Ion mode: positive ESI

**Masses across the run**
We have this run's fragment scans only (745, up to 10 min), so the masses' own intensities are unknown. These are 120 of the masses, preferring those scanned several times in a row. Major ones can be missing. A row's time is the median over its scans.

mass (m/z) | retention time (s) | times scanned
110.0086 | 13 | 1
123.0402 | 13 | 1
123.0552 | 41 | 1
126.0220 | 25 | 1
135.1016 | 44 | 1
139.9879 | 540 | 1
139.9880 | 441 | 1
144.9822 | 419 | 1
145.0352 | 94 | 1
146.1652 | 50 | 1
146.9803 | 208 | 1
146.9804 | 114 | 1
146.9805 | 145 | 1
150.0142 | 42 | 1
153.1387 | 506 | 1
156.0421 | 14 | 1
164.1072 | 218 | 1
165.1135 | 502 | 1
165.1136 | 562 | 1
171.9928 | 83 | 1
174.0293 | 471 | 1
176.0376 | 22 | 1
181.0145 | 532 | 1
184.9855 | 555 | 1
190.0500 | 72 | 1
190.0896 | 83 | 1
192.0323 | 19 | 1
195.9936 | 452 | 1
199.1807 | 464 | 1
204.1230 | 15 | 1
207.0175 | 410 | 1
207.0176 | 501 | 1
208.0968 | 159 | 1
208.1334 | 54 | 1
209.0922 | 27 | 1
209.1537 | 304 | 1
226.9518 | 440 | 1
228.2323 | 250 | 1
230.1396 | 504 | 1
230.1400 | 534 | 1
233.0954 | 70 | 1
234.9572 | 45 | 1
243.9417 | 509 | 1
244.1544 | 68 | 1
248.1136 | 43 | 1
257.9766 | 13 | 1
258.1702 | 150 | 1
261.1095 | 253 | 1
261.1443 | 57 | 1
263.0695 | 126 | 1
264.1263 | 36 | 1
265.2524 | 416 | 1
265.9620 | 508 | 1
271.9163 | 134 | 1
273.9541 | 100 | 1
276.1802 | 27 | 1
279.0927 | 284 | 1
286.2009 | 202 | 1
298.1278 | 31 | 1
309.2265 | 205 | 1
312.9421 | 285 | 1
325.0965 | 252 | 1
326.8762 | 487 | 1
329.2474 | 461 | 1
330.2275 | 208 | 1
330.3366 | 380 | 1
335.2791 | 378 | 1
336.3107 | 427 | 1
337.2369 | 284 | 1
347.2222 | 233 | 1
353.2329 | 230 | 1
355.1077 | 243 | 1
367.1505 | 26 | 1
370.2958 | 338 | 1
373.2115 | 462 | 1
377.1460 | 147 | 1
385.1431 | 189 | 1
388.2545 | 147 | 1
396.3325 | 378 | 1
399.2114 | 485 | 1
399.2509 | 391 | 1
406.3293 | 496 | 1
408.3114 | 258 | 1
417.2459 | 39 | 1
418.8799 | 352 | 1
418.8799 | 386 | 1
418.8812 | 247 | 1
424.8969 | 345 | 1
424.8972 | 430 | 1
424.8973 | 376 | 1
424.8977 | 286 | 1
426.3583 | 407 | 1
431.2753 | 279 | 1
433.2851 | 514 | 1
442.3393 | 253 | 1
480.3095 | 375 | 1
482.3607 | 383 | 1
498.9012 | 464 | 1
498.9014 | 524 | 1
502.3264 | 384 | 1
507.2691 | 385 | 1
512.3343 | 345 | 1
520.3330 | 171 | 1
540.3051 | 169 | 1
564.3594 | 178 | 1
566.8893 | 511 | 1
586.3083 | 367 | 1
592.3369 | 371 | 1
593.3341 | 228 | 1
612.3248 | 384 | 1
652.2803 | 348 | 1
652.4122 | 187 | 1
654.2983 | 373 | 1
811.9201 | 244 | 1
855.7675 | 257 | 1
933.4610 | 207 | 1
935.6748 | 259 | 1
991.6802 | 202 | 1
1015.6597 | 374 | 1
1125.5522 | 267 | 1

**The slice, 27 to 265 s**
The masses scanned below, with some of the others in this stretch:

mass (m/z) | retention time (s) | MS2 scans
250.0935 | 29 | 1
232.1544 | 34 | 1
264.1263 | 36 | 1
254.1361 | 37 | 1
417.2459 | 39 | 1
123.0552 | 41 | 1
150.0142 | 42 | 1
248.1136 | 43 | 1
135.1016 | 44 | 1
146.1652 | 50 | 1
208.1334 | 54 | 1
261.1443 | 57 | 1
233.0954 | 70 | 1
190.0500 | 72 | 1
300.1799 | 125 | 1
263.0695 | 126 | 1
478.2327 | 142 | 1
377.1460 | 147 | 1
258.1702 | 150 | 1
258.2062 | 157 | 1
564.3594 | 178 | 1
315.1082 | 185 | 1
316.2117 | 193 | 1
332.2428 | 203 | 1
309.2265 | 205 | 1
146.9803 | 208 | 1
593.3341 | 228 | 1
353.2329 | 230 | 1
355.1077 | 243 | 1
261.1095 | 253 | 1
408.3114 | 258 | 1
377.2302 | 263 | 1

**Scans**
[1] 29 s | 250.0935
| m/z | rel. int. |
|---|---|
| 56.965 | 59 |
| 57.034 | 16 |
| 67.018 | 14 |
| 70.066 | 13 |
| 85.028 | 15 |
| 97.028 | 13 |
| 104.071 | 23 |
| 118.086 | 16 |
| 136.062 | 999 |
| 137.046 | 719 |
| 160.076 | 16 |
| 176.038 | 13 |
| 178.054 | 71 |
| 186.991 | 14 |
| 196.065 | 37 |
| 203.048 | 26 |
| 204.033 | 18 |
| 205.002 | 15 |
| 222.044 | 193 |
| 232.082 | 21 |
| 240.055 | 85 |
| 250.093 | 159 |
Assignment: Ion formula C10H12N5O3+; adduct and structure open. Another ion of the same compound would help confirm this.
Fragment ions:
136.062 = C5H6N5+
137.046 = C5H5N4O+
250.093 = precursor

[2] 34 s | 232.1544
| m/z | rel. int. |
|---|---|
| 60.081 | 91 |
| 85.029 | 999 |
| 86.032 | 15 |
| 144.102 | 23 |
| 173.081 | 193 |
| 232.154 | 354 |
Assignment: Fragments are those of a acylcarnitine. Mass fits CAR 4:0, C11H21NO4, as [M+H]+.
Fragment ions:
60.081 = C3H10N+
85.029 = C4H5O2+
173.081 = C8H13O4+ (C3H9N lost)
232.154 = precursor

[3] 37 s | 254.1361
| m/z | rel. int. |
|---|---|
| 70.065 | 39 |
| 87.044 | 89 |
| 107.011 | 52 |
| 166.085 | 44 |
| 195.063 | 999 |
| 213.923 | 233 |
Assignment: Appears at about the same time as scan 2, and the two masses fit one molecule, C11H21NO4, as [M+H]+ there and [M+Na]+ here. The ion is then C11H21NNaO4+.
Fragment ions:
87.044 = C4H7O2+
107.011 = C4H4NaO2+
166.085 = C7H13NNaO2+ (C4H8O2 lost)
195.063 = C8H12NaO4+ (C3H9N lost)

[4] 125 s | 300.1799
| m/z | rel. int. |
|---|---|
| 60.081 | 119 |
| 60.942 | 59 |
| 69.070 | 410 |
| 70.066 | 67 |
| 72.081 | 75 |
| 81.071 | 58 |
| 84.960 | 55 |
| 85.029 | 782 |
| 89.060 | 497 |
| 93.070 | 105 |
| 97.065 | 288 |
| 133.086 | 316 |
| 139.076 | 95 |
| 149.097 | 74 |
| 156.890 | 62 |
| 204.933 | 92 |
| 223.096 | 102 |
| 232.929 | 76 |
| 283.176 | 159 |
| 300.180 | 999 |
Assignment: Lipid: CAR 8:2;O (C15H25NO5, [M+H]+). The places of the oxygens and of any double bond are not determined.
Fragment ions:
60.081 = C3H10N+
69.070 = C5H9+
70.066 = C4H8N+
72.081 = C4H10N+
81.071 = C6H9+
85.029 = C4H5O2+
89.060 = C4H9O2+
93.070 = C7H9+
97.065 = C6H9O+
133.086 = C6H13O3+
139.076 = C8H11O2+
223.096 = C12H15O4+
300.180 = precursor

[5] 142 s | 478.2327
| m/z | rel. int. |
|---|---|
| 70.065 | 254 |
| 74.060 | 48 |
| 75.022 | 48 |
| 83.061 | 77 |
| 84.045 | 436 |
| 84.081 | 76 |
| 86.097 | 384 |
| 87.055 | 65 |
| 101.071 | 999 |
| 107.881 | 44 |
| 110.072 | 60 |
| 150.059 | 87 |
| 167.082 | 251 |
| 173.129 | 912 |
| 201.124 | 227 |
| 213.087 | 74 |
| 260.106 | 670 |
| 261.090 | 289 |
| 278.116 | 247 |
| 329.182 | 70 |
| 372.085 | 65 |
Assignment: Likely formula C19H35N5O7S ([M+H]+, ion C19H36N5O7S+). Class: Polypeptides.
Candidates for C19H35N5O7S [M+H]+, with the chance of each:
CSCCC(NC(=O)C(CCC(N)=O)NC(=O)C(CC(C)C)NC(=O)C(N)CO)C(=O)O (in silico) 0.08
CCC(C)C(NC(=O)C(N)CO)C(=O)NC(CCC(N)=O)C(=O)NC(CCSC)C(=O)O (in silico) 0.06
none of these 0.86
Fragment ions:
70.065 = C4H8N+
74.060 = C3H8NO+
83.061 = C4H7N2+
84.045 = C4H6NO+
84.081 = C5H10N+
86.097 = C5H12N+
87.055 = C3H7N2O+
101.071 = C4H9N2O+
110.072 = C5H8N3+
150.059 = C5H12NO2S+
167.082 = C8H11N2O2+
173.129 = C8H17N2O2+
201.124 = C9H17N2O3+
213.087 = C9H13N2O4+
260.106 = C10H18N3O3S+
278.116 = C10H20N3O4S+
329.182 = C14H25N4O5+

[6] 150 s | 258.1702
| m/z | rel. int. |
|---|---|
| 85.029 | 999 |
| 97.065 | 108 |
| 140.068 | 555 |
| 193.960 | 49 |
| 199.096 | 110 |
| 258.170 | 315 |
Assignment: Ion formula C13H24NO4+; adduct and structure open. Class: Fatty Acyls.
Fragment ions:
85.029 = C4H5O2+
97.065 = C6H9O+
199.096 = C10H15O4+ (C3H9N lost)
258.170 = precursor

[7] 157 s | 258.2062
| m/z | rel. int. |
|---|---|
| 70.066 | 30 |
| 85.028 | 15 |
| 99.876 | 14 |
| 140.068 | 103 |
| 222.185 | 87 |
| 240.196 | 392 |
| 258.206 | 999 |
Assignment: Likely formula C14H27NO3 ([M+H]+, ion C14H28NO3+).
Candidates for C14H27NO3 [M+H]+, with the chance of each:
CC1NC(CCCCCCCC(=O)O)CCC1O 0.21
none of these 0.79
Fragment ions:
70.066 = C4H8N+
222.185 = C14H24NO+ (2 H2O lost)
240.196 = C14H26NO2+ (H2O lost)
258.206 = precursor

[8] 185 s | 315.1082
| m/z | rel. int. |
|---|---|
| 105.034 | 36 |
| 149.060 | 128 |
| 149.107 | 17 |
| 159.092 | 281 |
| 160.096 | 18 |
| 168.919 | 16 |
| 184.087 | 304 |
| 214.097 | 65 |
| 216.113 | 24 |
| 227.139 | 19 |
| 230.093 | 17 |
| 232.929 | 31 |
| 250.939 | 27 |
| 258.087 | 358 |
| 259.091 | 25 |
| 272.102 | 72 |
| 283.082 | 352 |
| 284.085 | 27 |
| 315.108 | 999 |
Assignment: Likely formula C15H14N4O4 ([M+H]+, ion C15H15N4O4+). Class: Pteridines and derivatives.
Fragment ions:
105.034 = C7H5O+
149.060 = C9H9O2+
159.092 = C10H11N2+
184.087 = C11H10N3+
214.097 = C12H12N3O+
216.113 = C12H14N3O+ (C3HNO3 lost)
230.093 = C12H12N3O2+ (C3H3NO2 lost)
258.087 = C13H12N3O3+ (C2H3NO lost)
272.102 = C14H14N3O3+ (HNCO lost)
283.082 = C14H11N4O3+ (CH4O lost)
315.108 = precursor

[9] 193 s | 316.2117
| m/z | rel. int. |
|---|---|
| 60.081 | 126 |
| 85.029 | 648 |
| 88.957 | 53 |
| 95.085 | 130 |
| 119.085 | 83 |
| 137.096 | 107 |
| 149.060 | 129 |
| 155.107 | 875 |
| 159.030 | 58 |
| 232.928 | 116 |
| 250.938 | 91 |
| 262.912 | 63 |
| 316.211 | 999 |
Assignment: CAR 9:1;O, C16H29NO5, [M+H]+; acylcarnitine by its class-specific fragments. The places of the oxygens and of any double bond are not determined.
Fragment ions:
60.081 = C3H10N+
85.029 = C4H5O2+
95.085 = C7H11+
119.085 = C9H11+
137.096 = C9H13O+
149.060 = C9H9O2+
155.107 = C9H15O2+
316.211 = precursor

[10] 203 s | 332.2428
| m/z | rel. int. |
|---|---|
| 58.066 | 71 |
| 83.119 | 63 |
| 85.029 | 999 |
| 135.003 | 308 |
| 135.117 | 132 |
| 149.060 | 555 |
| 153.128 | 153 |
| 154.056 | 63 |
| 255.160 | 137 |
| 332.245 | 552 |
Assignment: Ion formula C17H34NO5+; adduct and structure open.
Fragment ions:
58.066 = C3H8N+
85.029 = C4H5O2+
135.117 = C10H15+
149.060 = C9H9O2+
153.128 = C10H17O+
255.160 = C14H23O4+
332.245 = precursor

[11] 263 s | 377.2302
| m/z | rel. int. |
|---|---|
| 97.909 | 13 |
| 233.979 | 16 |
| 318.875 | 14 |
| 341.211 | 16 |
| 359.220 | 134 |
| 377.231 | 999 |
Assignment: Ion formula C20H34NaO5+; adduct and structure open.
Fragment ions:
359.220 = C20H32NaO4+ (H2O lost)
377.231 = precursor

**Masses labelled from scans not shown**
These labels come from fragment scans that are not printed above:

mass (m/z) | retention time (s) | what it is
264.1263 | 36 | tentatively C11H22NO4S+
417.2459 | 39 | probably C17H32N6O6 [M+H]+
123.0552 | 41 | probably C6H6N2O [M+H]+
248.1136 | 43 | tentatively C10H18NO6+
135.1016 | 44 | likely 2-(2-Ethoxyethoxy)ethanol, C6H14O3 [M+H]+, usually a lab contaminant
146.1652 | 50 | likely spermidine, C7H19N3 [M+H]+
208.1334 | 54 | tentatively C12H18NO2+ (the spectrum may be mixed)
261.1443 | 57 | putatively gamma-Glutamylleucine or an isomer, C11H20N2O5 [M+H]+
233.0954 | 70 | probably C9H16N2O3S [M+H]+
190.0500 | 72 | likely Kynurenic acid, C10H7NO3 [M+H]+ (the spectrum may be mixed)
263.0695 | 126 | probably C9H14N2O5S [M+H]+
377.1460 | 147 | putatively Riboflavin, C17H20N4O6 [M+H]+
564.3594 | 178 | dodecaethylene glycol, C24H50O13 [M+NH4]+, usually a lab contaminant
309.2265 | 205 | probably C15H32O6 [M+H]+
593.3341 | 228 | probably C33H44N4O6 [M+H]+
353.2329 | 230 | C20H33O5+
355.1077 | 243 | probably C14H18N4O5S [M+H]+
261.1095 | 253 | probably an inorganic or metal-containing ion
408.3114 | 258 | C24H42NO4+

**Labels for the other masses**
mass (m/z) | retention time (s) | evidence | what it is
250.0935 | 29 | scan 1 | probably C10H12N5O3+
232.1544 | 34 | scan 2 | CAR 4:0, C11H21NO4 [M+H]+
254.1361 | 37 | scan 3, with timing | probably [M+Na]+ of the molecule that gives 232.1544 (CAR 4:0)
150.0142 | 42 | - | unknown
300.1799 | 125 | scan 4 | CAR 8:2;O, C15H25NO5 [M+H]+
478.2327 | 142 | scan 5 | probably C19H35N5O7S [M+H]+
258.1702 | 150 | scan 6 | C13H24NO4+
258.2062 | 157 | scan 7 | probably C14H27NO3 [M+H]+
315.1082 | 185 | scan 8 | probably C15H14N4O4 [M+H]+
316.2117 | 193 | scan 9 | CAR 9:1;O, C16H29NO5 [M+H]+
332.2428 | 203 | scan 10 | C17H34NO5+
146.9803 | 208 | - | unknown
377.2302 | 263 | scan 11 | C20H34NaO5+

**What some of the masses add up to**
- At 34 s, 2 masses probably come from one molecule, CAR 4:0 (C11H21NO4): 232.1544 [M+H]+ and 254.1361 [M+Na]+.